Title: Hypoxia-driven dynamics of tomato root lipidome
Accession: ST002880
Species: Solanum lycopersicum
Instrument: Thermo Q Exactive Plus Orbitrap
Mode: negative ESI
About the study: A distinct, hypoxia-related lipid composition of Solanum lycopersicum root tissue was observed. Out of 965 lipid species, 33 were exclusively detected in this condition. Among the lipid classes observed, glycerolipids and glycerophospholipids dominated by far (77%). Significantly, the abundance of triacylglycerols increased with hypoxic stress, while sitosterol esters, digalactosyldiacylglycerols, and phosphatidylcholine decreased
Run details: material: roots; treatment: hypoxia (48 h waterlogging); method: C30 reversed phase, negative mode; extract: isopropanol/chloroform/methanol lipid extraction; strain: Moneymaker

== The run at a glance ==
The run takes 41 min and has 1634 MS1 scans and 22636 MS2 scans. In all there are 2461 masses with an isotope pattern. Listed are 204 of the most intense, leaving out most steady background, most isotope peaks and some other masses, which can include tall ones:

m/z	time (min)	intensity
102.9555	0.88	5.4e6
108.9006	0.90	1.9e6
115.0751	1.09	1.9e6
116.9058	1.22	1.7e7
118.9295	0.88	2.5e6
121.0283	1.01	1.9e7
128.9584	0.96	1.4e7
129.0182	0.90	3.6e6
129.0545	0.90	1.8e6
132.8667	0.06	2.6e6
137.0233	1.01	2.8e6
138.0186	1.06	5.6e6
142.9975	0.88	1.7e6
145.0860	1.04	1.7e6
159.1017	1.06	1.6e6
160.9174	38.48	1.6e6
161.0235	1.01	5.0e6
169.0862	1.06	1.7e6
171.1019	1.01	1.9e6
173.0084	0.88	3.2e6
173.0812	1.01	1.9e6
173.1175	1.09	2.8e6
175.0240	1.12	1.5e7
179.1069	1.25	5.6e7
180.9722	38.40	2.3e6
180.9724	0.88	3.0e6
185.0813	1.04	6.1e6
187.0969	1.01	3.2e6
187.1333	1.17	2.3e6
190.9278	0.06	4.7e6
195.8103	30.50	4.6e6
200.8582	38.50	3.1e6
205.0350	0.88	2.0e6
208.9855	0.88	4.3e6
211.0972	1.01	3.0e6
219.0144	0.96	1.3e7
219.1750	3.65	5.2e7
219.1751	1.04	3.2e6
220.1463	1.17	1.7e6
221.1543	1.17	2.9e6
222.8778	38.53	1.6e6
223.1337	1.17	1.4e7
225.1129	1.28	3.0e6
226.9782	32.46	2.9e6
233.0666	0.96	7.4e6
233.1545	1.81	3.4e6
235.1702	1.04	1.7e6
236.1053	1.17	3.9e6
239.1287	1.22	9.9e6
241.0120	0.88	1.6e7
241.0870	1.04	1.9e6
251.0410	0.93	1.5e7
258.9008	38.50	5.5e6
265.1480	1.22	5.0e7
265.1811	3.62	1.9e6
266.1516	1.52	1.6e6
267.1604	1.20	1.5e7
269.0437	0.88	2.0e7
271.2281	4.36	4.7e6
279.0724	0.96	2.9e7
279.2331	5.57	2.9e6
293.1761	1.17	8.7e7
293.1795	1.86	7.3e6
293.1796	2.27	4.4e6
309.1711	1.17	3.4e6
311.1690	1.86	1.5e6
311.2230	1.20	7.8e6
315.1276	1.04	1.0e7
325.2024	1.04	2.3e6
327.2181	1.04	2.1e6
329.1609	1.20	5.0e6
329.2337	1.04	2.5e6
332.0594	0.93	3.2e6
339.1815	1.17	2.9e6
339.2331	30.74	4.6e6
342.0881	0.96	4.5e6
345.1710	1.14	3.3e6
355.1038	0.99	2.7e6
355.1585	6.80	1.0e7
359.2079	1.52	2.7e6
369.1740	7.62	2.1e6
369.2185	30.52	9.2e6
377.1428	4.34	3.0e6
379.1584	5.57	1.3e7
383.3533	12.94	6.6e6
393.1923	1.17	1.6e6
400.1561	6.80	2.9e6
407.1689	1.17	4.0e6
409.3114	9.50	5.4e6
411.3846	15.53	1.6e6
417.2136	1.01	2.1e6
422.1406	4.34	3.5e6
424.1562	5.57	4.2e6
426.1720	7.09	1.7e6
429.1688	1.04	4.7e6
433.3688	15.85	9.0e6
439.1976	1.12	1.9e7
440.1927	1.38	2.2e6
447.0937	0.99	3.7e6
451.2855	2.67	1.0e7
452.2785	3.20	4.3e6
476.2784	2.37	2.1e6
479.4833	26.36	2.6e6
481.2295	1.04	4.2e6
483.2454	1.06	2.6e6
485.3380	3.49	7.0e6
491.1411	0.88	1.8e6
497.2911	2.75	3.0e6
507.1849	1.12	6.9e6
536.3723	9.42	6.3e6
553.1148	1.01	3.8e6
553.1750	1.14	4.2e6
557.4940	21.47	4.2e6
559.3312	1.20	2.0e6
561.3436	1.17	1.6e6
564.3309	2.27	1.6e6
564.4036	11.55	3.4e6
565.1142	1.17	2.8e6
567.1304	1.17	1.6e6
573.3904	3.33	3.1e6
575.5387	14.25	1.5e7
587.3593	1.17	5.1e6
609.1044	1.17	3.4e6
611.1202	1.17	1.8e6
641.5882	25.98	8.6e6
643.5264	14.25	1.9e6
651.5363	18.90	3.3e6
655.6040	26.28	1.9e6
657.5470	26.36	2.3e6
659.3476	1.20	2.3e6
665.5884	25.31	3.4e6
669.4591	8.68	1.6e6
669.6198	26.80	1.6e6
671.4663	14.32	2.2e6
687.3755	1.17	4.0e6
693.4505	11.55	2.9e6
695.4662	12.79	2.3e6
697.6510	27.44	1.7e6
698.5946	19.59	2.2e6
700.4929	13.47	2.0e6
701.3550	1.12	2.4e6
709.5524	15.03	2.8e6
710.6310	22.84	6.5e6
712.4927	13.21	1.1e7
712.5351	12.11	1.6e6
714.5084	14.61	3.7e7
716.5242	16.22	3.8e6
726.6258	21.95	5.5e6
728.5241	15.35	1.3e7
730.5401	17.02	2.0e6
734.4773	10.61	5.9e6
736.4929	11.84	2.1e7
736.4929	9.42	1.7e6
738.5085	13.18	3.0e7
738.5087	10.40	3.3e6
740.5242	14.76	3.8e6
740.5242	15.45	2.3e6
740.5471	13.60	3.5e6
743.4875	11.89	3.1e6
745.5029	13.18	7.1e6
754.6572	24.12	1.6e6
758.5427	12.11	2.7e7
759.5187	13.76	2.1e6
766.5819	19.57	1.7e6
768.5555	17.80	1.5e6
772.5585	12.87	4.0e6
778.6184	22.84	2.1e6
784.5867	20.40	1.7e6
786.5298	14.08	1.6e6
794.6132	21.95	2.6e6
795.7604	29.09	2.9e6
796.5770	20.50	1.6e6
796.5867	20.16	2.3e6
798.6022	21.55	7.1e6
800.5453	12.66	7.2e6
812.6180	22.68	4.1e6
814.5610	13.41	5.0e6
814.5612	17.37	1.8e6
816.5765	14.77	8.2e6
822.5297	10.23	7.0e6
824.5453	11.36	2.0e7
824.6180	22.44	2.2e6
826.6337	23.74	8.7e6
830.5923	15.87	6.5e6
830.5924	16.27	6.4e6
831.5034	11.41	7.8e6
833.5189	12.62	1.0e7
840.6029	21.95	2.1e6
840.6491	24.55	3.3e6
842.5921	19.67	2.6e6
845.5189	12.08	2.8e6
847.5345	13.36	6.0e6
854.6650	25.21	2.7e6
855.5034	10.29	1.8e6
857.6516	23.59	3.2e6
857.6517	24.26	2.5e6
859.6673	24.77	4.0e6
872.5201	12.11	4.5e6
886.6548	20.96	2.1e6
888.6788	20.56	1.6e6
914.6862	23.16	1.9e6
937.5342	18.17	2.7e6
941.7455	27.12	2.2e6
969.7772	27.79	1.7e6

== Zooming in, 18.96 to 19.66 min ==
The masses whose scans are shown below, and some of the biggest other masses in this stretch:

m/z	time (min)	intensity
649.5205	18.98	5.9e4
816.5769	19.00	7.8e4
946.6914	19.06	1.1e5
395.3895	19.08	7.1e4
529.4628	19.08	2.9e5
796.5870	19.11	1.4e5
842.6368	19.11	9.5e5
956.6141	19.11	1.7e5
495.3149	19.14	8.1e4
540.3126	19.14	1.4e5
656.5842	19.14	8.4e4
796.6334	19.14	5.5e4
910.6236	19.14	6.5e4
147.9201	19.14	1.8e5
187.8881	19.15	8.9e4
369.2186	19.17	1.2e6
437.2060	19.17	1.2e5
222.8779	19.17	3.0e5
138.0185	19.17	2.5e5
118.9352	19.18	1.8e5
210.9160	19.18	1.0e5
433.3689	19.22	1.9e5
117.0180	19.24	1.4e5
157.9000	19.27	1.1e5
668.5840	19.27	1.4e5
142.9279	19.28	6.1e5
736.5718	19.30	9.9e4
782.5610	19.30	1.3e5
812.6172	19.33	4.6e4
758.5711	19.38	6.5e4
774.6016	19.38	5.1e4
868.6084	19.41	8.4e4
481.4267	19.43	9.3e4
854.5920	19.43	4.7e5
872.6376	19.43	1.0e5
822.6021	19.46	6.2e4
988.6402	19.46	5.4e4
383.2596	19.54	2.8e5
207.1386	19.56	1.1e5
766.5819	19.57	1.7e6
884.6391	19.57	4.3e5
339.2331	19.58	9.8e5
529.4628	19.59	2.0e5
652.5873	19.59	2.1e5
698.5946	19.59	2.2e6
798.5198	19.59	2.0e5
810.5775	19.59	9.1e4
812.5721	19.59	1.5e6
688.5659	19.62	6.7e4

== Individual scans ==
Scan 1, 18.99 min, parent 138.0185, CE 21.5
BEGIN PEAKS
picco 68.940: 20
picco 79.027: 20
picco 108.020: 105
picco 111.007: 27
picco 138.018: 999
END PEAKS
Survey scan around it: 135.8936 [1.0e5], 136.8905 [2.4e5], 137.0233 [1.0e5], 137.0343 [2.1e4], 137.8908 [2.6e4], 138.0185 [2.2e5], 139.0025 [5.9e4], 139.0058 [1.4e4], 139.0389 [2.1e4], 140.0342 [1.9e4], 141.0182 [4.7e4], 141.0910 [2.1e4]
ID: Reads as inorganic or metal-containing ion. A better scan would help confirm this. Estimated probability 0.78.

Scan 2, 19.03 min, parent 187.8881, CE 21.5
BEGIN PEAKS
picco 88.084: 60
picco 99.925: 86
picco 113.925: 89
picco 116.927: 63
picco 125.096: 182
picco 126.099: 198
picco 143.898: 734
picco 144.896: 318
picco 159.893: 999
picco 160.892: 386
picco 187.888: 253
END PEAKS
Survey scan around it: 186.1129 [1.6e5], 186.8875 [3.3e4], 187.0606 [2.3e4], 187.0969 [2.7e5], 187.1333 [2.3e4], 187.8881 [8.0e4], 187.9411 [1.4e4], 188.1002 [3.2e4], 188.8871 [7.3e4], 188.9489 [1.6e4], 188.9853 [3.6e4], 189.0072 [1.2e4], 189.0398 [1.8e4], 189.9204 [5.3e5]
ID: Reads as inorganic or metal-containing ion. Estimated probability 0.80.

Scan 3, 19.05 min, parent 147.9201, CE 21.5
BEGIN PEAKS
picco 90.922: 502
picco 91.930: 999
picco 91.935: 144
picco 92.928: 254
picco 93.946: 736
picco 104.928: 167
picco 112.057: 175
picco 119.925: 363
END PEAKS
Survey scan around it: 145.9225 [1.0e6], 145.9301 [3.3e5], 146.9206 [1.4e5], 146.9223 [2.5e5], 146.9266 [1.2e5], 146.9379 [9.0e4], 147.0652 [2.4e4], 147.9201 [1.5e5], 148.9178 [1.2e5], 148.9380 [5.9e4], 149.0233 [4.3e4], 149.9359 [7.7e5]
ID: Reads as inorganic or metal-containing ion. Estimated probability 0.80.

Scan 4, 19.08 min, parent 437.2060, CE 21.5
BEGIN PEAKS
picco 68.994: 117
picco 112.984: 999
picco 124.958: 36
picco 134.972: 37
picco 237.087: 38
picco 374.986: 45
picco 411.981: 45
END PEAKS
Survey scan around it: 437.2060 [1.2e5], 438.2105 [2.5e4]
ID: Best ion formula, uncertain: C23H30N2NaO5-. Another ion of the same compound would help confirm this.

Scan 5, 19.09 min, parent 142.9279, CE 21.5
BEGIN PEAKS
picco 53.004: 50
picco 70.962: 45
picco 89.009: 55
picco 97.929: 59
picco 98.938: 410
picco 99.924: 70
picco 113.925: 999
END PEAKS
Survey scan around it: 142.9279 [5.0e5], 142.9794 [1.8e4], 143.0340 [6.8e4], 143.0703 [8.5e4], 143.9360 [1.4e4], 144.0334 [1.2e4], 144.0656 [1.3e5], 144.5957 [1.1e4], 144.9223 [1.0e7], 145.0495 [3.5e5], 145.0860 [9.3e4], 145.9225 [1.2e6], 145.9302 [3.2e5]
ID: Reads as inorganic or metal-containing ion. Estimated probability 0.80.

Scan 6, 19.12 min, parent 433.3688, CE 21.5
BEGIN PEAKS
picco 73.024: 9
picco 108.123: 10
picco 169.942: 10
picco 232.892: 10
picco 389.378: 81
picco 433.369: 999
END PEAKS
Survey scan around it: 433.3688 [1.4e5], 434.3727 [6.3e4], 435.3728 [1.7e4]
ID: Best ion formula, uncertain: C28H49O3-. Estimated probability 0.89.
Assigned peaks:
m/z 389.378 C27H49O- (CO2 lost)
m/z 433.369 precursor

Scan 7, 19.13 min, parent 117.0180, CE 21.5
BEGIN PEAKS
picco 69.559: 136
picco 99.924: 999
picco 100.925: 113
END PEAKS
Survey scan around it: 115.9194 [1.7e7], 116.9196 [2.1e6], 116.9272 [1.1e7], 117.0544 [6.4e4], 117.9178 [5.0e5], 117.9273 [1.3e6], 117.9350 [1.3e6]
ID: Reads as inorganic or metal-containing ion. A better scan would help confirm this. Estimated probability 0.78. The spectrum may be mixed.

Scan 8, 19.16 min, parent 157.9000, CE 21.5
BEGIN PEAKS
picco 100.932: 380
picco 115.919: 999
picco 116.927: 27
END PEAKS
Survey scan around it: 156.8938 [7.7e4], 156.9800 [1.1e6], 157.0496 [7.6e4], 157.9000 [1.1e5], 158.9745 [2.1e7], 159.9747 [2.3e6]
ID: Reads as inorganic or metal-containing ion. Estimated probability 0.80.

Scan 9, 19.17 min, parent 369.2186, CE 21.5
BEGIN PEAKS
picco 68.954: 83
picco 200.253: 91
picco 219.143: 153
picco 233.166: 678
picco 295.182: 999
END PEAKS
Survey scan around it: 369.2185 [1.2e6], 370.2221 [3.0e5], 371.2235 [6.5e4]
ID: Best ion formula, uncertain: C22H29N2O3-. Estimated probability 0.79.
Assigned peaks:
m/z 233.166 C14H21N2O- (C8H8O2 lost)
m/z 295.182 C19H23N2O- (C3H6O2 lost)

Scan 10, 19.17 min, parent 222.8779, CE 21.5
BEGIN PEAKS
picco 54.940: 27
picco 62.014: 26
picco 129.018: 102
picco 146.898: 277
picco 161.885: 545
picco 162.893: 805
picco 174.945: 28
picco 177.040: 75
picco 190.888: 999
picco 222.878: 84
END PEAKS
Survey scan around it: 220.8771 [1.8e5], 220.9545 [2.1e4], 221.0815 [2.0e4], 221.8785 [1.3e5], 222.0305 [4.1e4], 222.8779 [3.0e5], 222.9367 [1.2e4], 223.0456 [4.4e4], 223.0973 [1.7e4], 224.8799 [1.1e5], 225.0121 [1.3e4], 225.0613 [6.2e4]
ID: Reads as inorganic or metal-containing ion. Estimated probability 0.80.

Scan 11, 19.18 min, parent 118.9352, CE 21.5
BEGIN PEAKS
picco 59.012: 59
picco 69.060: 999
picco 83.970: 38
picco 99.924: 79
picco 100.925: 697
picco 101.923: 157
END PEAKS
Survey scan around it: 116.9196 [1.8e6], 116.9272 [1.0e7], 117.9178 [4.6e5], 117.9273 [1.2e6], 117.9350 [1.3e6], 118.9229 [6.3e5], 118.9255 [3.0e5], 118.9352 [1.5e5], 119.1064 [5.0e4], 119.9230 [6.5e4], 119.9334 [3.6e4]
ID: Reads as inorganic or metal-containing ion. A better scan would help confirm this. Estimated probability 0.78. The spectrum may be mixed.

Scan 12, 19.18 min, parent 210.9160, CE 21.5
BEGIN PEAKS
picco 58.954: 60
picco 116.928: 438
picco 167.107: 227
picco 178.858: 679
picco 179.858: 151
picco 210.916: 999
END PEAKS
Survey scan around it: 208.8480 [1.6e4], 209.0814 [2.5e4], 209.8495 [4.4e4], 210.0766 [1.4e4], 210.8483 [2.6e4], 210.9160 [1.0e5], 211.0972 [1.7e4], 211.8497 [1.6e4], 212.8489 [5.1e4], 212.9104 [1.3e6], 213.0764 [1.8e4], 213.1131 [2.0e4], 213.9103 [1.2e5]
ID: Reads as inorganic or metal-containing ion. Estimated probability 0.80.

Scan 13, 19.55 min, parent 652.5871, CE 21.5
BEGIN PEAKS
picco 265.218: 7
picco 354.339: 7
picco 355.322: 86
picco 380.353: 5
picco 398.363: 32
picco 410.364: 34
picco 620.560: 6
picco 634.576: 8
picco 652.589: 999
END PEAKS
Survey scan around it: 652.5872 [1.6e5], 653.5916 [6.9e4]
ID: The ion is C40H78NO5-. Estimated probability 0.99. Likely class: Sphingolipids.
Assigned peaks:
m/z 265.218 C17H29O2-
m/z 354.339 C22H44NO2-
m/z 355.322 C22H43O3-
m/z 380.353 C24H46NO2-
m/z 398.363 C24H48NO3-
m/z 410.364 C25H48NO3-
m/z 634.576 C40H76NO4- (H2O lost)
m/z 652.589 precursor

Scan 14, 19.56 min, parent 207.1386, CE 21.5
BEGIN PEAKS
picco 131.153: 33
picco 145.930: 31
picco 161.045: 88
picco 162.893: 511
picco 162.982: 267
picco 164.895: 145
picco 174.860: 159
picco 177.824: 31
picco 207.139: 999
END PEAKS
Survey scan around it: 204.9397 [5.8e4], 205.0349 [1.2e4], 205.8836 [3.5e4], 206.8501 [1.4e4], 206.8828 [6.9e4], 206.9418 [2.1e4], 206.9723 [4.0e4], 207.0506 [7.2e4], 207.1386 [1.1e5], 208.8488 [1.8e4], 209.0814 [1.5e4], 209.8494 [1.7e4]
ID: Reads as inorganic or metal-containing ion. Estimated probability 0.80. The spectrum may be mixed.

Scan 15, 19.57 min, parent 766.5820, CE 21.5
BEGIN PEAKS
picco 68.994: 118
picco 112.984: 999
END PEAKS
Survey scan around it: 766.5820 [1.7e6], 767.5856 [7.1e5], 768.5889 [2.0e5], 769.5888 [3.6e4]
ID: Comes out with scan 13, and together they fit one molecule, C40H79NO5, as [M-H]- there and [M+CF3COO]- here. Without that clue: Best ion formula, uncertain: C42H81NNaO9-. Another ion of the same compound would help confirm this.

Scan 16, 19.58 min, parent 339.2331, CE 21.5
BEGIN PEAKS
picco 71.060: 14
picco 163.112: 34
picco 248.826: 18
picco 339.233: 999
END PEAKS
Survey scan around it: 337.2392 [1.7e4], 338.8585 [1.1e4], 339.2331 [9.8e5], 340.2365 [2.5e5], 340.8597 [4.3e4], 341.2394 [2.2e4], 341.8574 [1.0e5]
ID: Best ion formula, uncertain: C23H31O2-.

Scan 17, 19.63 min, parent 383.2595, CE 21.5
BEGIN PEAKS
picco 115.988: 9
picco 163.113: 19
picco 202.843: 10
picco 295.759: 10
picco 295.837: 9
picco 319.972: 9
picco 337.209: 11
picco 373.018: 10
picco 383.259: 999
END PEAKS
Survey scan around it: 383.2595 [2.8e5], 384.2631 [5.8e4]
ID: The ion is C25H35O3-. A better scan would help confirm this.

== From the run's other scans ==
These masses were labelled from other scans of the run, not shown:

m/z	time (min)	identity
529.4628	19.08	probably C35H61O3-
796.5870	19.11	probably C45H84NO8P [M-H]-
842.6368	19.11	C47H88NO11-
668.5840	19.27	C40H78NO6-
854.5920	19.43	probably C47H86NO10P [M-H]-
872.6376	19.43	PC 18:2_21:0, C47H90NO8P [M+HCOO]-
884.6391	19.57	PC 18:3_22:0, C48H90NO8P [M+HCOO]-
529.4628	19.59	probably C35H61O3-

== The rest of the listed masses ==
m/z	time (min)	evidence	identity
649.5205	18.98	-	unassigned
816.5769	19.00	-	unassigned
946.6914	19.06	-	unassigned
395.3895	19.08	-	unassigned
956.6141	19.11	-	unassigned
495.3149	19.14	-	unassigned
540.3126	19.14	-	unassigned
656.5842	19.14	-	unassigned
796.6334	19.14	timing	probably [M-H]- of the molecule that gives 842.6368 (C46H87NO9)
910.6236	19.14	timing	probably [M+HCOO+HCOONa]- of the molecule that gives 842.6368 (C46H87NO9)
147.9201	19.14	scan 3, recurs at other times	probably an inorganic or metal-containing ion (perhaps background, or a peak's tail)
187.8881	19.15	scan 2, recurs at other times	probably an inorganic or metal-containing ion (perhaps background, or a peak's tail)
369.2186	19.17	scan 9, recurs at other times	tentatively C22H29N2O3- (perhaps background, or a peak's tail)
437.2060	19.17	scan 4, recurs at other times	tentatively C23H30N2NaO5- (perhaps background, or a peak's tail)
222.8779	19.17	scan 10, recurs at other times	probably an inorganic or metal-containing ion (perhaps background, or a peak's tail)
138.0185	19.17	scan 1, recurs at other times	probably an inorganic or metal-containing ion (perhaps background, or a peak's tail)
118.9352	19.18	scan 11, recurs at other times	probably an inorganic or metal-containing ion (perhaps background, or a peak's tail)
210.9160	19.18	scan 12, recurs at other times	probably an inorganic or metal-containing ion (perhaps background, or a peak's tail)
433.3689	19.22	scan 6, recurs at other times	tentatively C28H49O3- (perhaps background, or a peak's tail)
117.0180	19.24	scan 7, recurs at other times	probably an inorganic or metal-containing ion (perhaps background, or a peak's tail)
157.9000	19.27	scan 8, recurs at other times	probably an inorganic or metal-containing ion (perhaps background, or a peak's tail)
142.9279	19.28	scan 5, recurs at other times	probably an inorganic or metal-containing ion (perhaps background, or a peak's tail)
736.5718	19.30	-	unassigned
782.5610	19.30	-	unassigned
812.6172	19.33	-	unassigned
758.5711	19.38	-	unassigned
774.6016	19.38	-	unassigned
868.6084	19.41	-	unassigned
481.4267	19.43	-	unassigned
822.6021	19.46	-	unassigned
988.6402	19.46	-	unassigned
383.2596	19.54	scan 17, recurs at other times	probably C25H35O3- (perhaps background, or a peak's tail)
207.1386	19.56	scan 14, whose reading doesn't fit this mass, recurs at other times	unassigned (perhaps background, or a peak's tail)
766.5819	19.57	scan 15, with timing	tentatively C42H81NNaO9-, though it may just be [M+CF3COO]- of the molecule that gives 652.5873 (C40H79NO5)
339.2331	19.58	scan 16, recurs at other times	tentatively C23H31O2- (perhaps background, or a peak's tail)
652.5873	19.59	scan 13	C40H78NO5-, which with 698.5946 and 688.5659 fits [M-H]- of C40H79NO5
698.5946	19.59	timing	probably [M+HCOO]- of the molecule that gives 652.5873 (C40H79NO5)
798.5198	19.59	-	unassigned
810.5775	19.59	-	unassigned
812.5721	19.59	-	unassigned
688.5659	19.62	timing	probably [M+Cl]- of the molecule that gives 652.5873 (C40H79NO5)

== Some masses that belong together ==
- At 19.11 min, 3 masses probably come from one molecule, C46H87NO9: 842.6368 [M+HCOO]-, 796.6334 [M-H]- and 910.6236 [M+HCOO+HCOONa]-.
- At 19.59 min, 3 masses probably come from one molecule, C40H79NO5: 652.5873 [M-H]-, 698.5946 [M+HCOO]- and 688.5659 [M+Cl]-.